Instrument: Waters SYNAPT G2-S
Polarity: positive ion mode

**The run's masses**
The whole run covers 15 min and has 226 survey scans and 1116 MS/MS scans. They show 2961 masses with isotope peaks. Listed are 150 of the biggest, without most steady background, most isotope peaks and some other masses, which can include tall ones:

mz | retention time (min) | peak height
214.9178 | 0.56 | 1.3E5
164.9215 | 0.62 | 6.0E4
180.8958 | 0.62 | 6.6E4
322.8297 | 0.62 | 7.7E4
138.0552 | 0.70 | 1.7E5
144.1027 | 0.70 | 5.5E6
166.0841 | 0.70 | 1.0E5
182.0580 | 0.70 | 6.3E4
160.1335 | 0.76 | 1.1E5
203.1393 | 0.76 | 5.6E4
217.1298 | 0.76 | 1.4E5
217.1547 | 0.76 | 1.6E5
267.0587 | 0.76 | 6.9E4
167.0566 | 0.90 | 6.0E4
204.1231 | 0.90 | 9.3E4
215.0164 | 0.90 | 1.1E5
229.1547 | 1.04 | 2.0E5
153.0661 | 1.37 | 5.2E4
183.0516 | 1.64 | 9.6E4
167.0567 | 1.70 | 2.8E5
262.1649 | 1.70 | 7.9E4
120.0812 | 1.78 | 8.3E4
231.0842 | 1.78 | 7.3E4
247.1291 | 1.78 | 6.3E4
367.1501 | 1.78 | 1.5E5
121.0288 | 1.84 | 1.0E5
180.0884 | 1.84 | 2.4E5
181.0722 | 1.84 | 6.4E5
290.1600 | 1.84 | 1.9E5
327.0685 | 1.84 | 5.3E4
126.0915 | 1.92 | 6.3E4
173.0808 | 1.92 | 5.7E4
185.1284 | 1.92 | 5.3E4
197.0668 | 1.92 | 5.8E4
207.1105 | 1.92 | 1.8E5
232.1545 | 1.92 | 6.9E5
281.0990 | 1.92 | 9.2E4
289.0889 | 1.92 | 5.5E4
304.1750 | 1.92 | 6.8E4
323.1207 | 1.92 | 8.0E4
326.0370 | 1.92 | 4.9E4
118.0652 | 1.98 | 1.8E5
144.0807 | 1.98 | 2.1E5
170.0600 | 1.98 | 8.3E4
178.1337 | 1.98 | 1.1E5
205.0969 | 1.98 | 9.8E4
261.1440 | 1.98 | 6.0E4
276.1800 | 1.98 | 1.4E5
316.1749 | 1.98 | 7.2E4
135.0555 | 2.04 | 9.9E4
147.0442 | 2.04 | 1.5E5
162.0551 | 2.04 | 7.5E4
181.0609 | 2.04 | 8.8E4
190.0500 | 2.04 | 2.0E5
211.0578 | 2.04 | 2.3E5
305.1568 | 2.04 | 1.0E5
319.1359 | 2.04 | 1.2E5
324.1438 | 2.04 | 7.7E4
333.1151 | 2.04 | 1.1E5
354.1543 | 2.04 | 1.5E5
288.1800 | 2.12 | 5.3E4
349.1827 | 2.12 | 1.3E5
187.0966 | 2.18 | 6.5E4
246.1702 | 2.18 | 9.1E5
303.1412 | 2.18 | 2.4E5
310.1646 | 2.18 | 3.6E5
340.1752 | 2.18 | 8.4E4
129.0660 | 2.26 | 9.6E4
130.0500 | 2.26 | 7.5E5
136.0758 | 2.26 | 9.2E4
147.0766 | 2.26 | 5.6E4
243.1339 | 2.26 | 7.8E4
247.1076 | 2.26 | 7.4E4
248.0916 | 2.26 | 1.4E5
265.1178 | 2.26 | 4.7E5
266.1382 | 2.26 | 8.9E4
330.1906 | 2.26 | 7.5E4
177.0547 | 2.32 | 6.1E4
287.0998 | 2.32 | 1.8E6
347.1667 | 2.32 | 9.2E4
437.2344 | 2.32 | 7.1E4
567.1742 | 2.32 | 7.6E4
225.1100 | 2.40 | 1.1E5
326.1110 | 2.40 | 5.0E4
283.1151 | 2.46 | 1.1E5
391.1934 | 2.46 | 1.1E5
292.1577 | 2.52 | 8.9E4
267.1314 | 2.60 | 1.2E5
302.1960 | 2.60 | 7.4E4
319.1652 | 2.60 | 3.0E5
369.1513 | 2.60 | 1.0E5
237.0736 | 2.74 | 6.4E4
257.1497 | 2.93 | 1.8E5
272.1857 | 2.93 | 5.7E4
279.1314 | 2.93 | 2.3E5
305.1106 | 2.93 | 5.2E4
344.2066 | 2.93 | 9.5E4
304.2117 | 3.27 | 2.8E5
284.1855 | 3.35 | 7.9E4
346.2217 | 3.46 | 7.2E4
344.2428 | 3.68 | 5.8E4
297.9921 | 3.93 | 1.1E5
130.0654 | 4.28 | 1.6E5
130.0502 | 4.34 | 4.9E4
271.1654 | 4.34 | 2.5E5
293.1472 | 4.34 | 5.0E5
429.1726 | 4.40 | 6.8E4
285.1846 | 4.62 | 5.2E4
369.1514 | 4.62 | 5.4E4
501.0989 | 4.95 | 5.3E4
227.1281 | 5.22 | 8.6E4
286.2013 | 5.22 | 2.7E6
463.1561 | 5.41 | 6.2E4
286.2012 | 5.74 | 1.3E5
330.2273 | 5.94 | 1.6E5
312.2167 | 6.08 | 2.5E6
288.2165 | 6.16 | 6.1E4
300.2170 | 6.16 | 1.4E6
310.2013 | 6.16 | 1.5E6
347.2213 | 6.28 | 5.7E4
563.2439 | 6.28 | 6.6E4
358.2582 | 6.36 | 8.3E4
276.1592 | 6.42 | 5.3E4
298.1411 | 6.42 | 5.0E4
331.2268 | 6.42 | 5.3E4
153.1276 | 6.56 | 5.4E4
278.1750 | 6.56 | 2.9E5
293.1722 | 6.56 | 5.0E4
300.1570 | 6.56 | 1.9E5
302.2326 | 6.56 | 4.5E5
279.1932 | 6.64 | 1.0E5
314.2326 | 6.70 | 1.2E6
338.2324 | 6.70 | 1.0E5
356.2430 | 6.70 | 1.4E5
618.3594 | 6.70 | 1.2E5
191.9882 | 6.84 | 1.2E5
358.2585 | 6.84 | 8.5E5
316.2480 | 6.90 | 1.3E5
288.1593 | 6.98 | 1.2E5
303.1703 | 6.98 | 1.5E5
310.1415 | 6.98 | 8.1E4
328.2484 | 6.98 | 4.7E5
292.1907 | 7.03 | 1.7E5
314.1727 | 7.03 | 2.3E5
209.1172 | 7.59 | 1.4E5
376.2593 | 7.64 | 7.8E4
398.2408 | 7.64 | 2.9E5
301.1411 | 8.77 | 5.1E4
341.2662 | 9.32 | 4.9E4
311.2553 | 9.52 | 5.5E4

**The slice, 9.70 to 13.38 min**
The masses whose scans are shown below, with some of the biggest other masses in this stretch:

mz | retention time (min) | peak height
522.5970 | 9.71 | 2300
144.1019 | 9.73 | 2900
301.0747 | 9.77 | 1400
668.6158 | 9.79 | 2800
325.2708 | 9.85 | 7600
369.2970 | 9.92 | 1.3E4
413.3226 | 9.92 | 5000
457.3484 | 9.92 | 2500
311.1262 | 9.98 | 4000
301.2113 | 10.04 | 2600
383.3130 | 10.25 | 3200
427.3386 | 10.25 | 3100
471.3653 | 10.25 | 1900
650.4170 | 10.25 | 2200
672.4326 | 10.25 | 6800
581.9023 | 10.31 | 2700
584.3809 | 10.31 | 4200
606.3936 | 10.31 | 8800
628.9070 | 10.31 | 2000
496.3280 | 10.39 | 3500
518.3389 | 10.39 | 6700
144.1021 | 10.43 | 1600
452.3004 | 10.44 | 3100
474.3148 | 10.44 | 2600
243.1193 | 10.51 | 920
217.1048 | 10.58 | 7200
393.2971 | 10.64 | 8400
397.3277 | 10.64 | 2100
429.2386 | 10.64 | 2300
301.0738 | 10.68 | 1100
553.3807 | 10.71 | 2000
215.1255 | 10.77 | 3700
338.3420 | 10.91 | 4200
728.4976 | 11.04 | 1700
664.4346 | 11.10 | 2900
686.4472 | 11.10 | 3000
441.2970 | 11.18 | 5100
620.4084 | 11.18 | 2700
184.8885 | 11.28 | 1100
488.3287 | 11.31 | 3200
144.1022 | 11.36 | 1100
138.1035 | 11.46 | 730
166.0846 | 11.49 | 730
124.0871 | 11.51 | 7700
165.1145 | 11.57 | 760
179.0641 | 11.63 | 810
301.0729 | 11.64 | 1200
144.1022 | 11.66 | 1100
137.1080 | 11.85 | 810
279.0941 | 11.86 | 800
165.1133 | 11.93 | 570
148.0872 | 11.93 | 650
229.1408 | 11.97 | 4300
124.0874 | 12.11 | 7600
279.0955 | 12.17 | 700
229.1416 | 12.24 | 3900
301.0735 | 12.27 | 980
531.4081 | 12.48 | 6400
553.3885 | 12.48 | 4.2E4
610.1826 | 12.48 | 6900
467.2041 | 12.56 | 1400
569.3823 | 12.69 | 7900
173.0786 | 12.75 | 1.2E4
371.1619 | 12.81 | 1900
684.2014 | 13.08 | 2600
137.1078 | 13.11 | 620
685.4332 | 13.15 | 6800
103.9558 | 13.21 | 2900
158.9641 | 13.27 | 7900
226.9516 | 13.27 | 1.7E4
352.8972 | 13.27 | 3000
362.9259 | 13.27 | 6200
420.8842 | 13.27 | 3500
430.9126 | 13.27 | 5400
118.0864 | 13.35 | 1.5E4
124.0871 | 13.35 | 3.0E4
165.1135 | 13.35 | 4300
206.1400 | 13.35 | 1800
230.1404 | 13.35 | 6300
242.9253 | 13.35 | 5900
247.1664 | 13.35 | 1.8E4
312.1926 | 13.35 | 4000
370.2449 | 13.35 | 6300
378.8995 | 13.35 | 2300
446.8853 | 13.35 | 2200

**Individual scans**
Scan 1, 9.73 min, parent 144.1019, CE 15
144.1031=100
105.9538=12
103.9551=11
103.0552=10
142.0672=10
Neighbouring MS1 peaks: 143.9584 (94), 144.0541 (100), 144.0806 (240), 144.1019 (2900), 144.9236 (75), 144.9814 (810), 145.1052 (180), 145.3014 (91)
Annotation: The ion is C7H14NO2+.

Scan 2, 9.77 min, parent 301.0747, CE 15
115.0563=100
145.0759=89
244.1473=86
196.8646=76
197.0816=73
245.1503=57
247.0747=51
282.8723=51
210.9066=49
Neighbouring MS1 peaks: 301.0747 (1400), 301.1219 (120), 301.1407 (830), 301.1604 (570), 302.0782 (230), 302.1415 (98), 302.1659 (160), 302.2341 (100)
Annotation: Ion formula probably C18H15NaOP+. This ion alone may not settle the call. Much of the strong signal is not assigned to this ion. The spectrum may be mixed.

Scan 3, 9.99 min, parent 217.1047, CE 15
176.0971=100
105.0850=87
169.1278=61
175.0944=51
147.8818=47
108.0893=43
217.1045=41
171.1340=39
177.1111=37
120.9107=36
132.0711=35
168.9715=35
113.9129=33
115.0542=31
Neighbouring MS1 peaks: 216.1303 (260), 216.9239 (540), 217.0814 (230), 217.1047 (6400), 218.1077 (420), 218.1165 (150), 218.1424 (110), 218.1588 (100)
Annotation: Mass differences fit C2H2O to 175.0944. Small ions: 115.0542 C9H7+. No confident formula. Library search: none.

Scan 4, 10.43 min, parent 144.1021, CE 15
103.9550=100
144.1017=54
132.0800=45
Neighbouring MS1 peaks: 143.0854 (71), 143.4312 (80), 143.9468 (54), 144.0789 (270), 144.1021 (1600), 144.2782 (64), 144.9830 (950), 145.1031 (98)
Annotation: The ion is C7H14NO2+. A better scan would help confirm this. Much of the strong signal is not assigned to this ion.

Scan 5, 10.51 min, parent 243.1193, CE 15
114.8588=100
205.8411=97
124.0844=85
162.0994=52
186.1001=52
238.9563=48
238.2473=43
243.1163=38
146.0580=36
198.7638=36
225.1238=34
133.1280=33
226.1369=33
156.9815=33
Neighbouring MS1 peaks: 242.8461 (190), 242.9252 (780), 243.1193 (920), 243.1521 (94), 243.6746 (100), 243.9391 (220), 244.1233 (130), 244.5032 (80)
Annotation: No confident formula. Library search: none. The spectrum may be mixed.

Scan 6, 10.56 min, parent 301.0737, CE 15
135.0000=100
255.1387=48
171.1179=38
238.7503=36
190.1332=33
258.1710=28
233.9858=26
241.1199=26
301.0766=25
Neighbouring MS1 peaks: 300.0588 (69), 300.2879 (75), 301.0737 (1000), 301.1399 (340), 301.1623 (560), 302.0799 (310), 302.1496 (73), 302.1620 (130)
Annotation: Ion formula probably C18H15NaOP+. This ion alone may not settle the call. The spectrum may be mixed.

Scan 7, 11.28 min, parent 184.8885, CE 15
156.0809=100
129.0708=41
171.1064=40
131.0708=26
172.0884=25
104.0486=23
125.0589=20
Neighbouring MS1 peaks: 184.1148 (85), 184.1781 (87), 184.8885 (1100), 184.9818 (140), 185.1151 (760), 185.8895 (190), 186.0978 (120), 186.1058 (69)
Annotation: No confident formula. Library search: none. The spectrum may be mixed.

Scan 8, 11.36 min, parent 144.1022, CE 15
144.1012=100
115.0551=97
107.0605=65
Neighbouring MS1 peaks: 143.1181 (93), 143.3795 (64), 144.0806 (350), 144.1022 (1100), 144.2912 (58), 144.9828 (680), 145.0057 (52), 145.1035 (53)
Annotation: Ion formula probably C7H14NO2+. A better scan would help confirm this. Much of the strong signal is not assigned to this ion.

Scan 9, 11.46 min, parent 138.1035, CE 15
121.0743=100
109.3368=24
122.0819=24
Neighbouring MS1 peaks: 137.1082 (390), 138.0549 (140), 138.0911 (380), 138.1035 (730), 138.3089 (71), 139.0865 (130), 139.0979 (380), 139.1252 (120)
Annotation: The ion is C7H12N3+. A better scan would help confirm this. The spectrum may be mixed.

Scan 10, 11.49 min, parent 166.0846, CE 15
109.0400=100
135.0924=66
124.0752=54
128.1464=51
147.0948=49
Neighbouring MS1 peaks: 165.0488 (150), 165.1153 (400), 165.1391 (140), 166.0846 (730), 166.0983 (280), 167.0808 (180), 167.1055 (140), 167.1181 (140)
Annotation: Ion formula probably C7H13NNaO2+. This ion alone may not settle the call. Much of the strong signal is not assigned to this ion. The spectrum may be mixed.

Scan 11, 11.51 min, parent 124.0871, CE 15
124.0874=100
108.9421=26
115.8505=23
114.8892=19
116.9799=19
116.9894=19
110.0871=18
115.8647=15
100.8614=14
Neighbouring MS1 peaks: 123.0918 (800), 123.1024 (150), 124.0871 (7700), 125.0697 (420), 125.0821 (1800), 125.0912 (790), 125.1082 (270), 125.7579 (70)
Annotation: Ion formula probably C6H10N3+. A better scan would help confirm this. Much of the strong signal is not assigned to this ion.

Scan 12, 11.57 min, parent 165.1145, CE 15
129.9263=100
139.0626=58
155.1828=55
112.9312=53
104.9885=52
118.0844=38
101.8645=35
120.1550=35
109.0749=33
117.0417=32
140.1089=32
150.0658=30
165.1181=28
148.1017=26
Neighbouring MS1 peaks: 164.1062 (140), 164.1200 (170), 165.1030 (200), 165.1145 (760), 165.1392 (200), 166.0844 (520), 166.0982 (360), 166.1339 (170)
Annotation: Ion formula probably C8H13N4+. A better scan would help confirm this. Much of the strong signal is not assigned to this ion. The spectrum may be mixed.

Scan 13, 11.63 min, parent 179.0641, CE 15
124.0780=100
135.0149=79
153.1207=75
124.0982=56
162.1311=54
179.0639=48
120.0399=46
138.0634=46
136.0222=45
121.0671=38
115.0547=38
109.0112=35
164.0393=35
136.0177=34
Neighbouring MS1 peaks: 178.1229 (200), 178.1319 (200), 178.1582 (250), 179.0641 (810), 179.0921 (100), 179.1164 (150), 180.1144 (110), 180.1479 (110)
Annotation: The ion is C9H11N2S+. A better scan would help confirm this. Much of the strong signal is not assigned to this ion. The spectrum may be mixed.

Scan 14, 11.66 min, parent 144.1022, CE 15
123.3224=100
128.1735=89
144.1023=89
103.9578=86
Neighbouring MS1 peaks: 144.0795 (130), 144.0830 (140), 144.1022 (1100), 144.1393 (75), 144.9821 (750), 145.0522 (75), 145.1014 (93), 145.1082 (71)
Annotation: Ion formula probably C7H14NO2+. A better scan would help confirm this. Much of the strong signal is not assigned to this ion.

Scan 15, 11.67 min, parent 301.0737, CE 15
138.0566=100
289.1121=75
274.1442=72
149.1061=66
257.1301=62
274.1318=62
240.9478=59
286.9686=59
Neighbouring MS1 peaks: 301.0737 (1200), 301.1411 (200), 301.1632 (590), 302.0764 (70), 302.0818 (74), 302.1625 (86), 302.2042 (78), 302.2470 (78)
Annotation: Ion formula probably C18H15NaOP+. This ion alone may not settle the call. Much of the strong signal is not assigned to this ion. The spectrum may be mixed.

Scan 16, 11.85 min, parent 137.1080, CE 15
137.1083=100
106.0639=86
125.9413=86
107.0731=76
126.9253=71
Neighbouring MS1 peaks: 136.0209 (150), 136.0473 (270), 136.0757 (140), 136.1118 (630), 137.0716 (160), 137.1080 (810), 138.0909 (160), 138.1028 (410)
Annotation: Ion C8H13N2+, likely [M+H]+ of C8H12N2; structure open. Confidence 0.76. The spectrum may be mixed.
Peak assignments:
137.1083 precursor
106.0639 C7H8N+ loss of CH5N
Possible structures for C8H12N2 [M+H]+ (probability):
betahistine, CNCCc1ccccn1 0.34
something else 0.66

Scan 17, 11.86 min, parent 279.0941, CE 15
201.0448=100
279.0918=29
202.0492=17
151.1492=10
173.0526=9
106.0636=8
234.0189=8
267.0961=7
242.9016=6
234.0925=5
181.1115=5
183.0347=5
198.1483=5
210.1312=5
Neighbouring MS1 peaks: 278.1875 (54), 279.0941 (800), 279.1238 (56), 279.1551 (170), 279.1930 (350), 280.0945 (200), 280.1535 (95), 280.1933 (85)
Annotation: The ion is C18H16OP+. A better scan would help confirm this. The spectrum may be mixed.

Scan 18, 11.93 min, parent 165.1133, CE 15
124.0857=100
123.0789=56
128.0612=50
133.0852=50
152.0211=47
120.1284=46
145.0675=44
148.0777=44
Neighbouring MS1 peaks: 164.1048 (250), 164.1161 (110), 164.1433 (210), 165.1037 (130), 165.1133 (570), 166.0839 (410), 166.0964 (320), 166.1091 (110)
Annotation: The ion is C8H13N4+. A better scan would help confirm this. Much of the strong signal is not assigned to this ion. The spectrum may be mixed.

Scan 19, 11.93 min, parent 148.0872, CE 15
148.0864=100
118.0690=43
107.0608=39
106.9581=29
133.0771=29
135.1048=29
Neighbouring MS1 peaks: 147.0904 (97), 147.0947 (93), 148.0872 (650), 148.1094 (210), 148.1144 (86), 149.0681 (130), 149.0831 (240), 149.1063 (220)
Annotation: Ion formula probably C8H10N3+. The spectrum may be mixed.

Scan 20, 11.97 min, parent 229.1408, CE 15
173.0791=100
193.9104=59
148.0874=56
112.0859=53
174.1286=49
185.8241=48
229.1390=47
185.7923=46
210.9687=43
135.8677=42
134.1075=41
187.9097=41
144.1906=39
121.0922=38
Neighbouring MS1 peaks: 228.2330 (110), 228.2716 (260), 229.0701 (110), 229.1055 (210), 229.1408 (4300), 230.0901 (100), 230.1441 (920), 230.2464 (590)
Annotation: Mass differences fit C4H8 to 173.0791. No confident formula. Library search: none.

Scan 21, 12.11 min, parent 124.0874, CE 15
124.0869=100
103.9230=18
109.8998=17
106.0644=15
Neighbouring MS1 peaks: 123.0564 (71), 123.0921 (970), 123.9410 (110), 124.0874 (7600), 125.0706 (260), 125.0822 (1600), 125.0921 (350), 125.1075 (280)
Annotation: The ion is C6H10N3+. A better scan would help confirm this.

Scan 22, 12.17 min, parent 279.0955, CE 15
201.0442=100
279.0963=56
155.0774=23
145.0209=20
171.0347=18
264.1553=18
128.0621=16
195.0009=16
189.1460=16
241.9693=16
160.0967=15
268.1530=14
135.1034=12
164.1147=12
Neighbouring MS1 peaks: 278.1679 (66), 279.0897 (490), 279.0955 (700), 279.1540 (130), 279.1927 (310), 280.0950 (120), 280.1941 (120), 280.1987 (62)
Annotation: Ion formula probably C18H16OP+. Much of the strong signal is not assigned to this ion. The spectrum may be mixed.

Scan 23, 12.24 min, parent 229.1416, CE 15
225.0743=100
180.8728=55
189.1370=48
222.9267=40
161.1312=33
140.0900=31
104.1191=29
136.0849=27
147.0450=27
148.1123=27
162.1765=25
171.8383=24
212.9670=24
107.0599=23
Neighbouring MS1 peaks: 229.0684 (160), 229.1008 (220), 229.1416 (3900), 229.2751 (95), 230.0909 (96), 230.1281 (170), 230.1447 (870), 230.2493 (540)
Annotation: Small ions: 148.1123 C10H14N+, 104.1191 C4H14N3+. No confident formula. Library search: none.

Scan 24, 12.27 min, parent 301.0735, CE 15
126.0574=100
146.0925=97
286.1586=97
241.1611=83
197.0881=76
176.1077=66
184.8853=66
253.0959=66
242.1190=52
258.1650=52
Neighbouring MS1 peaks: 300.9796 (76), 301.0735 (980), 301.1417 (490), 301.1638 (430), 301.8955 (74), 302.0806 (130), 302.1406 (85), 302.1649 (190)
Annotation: Ion formula probably C18H15NaOP+. This ion alone may not settle the call. Much of the strong signal is not assigned to this ion. The spectrum may be mixed.

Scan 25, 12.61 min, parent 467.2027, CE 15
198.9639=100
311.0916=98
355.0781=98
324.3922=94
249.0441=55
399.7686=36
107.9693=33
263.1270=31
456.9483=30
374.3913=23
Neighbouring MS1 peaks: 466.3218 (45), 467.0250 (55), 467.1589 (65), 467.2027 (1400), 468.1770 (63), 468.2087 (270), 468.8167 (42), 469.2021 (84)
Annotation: Formula candidates: C18H37NaO10P+, score 0.10. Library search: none.

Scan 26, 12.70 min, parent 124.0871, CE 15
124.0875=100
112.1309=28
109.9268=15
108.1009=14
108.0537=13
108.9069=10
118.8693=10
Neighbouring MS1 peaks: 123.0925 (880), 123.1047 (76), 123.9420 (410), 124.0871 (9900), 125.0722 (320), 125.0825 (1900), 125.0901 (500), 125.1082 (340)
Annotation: The ion is C6H10N3+. A better scan would help confirm this.

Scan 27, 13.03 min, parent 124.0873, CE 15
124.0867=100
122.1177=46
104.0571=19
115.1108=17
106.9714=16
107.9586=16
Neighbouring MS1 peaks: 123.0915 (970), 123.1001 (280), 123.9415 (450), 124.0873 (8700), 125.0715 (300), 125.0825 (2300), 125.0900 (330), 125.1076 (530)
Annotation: Ion formula probably C6H10N3+. A better scan would help confirm this.

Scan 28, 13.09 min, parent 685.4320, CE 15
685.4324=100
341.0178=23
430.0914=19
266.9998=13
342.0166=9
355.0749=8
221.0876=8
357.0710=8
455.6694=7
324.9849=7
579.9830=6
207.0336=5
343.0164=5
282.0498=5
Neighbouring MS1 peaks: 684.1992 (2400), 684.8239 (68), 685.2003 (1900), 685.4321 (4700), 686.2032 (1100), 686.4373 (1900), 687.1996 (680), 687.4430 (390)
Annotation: Likely siloxane background ion. A better scan would help confirm this. Confidence 0.93.

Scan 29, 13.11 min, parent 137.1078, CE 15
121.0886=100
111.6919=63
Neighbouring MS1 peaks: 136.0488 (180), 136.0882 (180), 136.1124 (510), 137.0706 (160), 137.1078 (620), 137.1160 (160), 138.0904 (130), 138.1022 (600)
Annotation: Ion C8H13N2+, likely [M+H]+ of C8H12N2; structure open. A better scan would help confirm this. Confidence 0.81. The spectrum may be mixed.

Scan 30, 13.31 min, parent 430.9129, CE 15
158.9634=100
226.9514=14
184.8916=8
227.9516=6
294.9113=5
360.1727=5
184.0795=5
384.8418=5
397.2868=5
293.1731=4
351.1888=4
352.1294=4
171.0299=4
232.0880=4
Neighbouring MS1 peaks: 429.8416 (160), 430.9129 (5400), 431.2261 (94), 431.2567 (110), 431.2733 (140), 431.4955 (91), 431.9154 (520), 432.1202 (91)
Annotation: Likely salt cluster ion. A better scan would help confirm this. Confidence 0.89.

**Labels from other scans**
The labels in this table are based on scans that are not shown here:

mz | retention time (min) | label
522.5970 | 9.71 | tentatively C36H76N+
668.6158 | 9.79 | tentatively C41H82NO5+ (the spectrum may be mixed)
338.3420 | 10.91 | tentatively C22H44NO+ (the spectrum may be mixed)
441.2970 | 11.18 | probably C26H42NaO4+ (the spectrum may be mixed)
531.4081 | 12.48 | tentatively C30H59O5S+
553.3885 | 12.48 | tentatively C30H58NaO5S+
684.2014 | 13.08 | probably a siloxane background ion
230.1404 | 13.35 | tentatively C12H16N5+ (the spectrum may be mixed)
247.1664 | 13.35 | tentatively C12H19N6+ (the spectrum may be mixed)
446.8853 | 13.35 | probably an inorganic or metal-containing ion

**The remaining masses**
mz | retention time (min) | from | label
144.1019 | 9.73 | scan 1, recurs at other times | probably C7H14NO2+ (perhaps background, or a peak's tail)
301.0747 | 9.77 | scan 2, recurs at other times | tentatively C18H15NaOP+ (the spectrum may be mixed) (perhaps background, or a peak's tail)
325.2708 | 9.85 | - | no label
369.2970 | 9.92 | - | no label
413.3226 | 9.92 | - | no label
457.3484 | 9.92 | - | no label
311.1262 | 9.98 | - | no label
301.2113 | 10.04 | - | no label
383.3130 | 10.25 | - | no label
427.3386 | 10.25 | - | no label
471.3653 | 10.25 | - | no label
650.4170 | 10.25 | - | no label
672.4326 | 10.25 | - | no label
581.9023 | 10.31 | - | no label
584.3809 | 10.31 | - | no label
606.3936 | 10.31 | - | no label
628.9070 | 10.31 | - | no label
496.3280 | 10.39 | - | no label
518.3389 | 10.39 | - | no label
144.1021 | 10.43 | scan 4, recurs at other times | probably C7H14NO2+ (the spectrum may be mixed) (perhaps background, or a peak's tail)
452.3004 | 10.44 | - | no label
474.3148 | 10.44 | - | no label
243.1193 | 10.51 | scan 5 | no label
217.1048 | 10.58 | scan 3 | no label
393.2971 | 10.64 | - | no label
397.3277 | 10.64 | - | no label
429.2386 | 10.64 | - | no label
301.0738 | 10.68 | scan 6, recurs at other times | tentatively C18H15NaOP+ (the spectrum may be mixed) (perhaps background, or a peak's tail)
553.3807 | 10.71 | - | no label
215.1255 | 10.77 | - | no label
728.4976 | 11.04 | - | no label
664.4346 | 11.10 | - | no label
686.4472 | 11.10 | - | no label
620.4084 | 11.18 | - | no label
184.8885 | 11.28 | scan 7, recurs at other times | no label (perhaps background, or a peak's tail)
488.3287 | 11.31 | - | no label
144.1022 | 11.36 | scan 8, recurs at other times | tentatively C7H14NO2+ (the spectrum may be mixed) (perhaps background, or a peak's tail)
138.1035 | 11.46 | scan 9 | probably C7H12N3+ (the spectrum may be mixed)
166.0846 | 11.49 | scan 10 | tentatively C7H13NNaO2+ (the spectrum may be mixed)
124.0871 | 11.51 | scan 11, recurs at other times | tentatively C6H10N3+ (the spectrum may be mixed) (perhaps background, or a peak's tail)
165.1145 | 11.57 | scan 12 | tentatively C8H13N4+ (the spectrum may be mixed)
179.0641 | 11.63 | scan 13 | probably C9H11N2S+ (the spectrum may be mixed)
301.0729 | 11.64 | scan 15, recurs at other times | tentatively C18H15NaOP+ (the spectrum may be mixed) (perhaps background, or a peak's tail)
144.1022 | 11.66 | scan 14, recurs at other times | tentatively C7H14NO2+ (the spectrum may be mixed) (perhaps background, or a peak's tail)
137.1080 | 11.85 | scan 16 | probably C8H12N2 [M+H]+ (the spectrum may be mixed)
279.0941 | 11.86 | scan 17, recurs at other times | probably C18H16OP+ (the spectrum may be mixed) (perhaps background, or a peak's tail)
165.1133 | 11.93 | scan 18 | probably C8H13N4+ (the spectrum may be mixed)
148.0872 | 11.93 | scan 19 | tentatively C8H10N3+ (the spectrum may be mixed)
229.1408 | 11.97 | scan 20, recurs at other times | no label (perhaps background, or a peak's tail)
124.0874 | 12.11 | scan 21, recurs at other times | probably C6H10N3+ (perhaps background, or a peak's tail)
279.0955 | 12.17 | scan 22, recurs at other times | tentatively C18H16OP+ (the spectrum may be mixed) (perhaps background, or a peak's tail)
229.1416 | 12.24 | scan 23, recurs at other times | no label (perhaps background, or a peak's tail)
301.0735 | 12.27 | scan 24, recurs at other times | tentatively C18H15NaOP+ (the spectrum may be mixed) (perhaps background, or a peak's tail)
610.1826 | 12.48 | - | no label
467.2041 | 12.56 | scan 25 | no label
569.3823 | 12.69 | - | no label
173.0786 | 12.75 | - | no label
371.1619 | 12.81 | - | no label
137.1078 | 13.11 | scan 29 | probably C8H12N2 [M+H]+ (the spectrum may be mixed)
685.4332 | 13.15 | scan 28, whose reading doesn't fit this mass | no label
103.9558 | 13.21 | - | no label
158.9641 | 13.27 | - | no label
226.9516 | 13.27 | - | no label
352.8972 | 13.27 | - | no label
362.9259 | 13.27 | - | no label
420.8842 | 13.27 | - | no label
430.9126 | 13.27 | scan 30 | probably a salt cluster ion
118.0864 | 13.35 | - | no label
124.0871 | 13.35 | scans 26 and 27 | probably C6H10N3+
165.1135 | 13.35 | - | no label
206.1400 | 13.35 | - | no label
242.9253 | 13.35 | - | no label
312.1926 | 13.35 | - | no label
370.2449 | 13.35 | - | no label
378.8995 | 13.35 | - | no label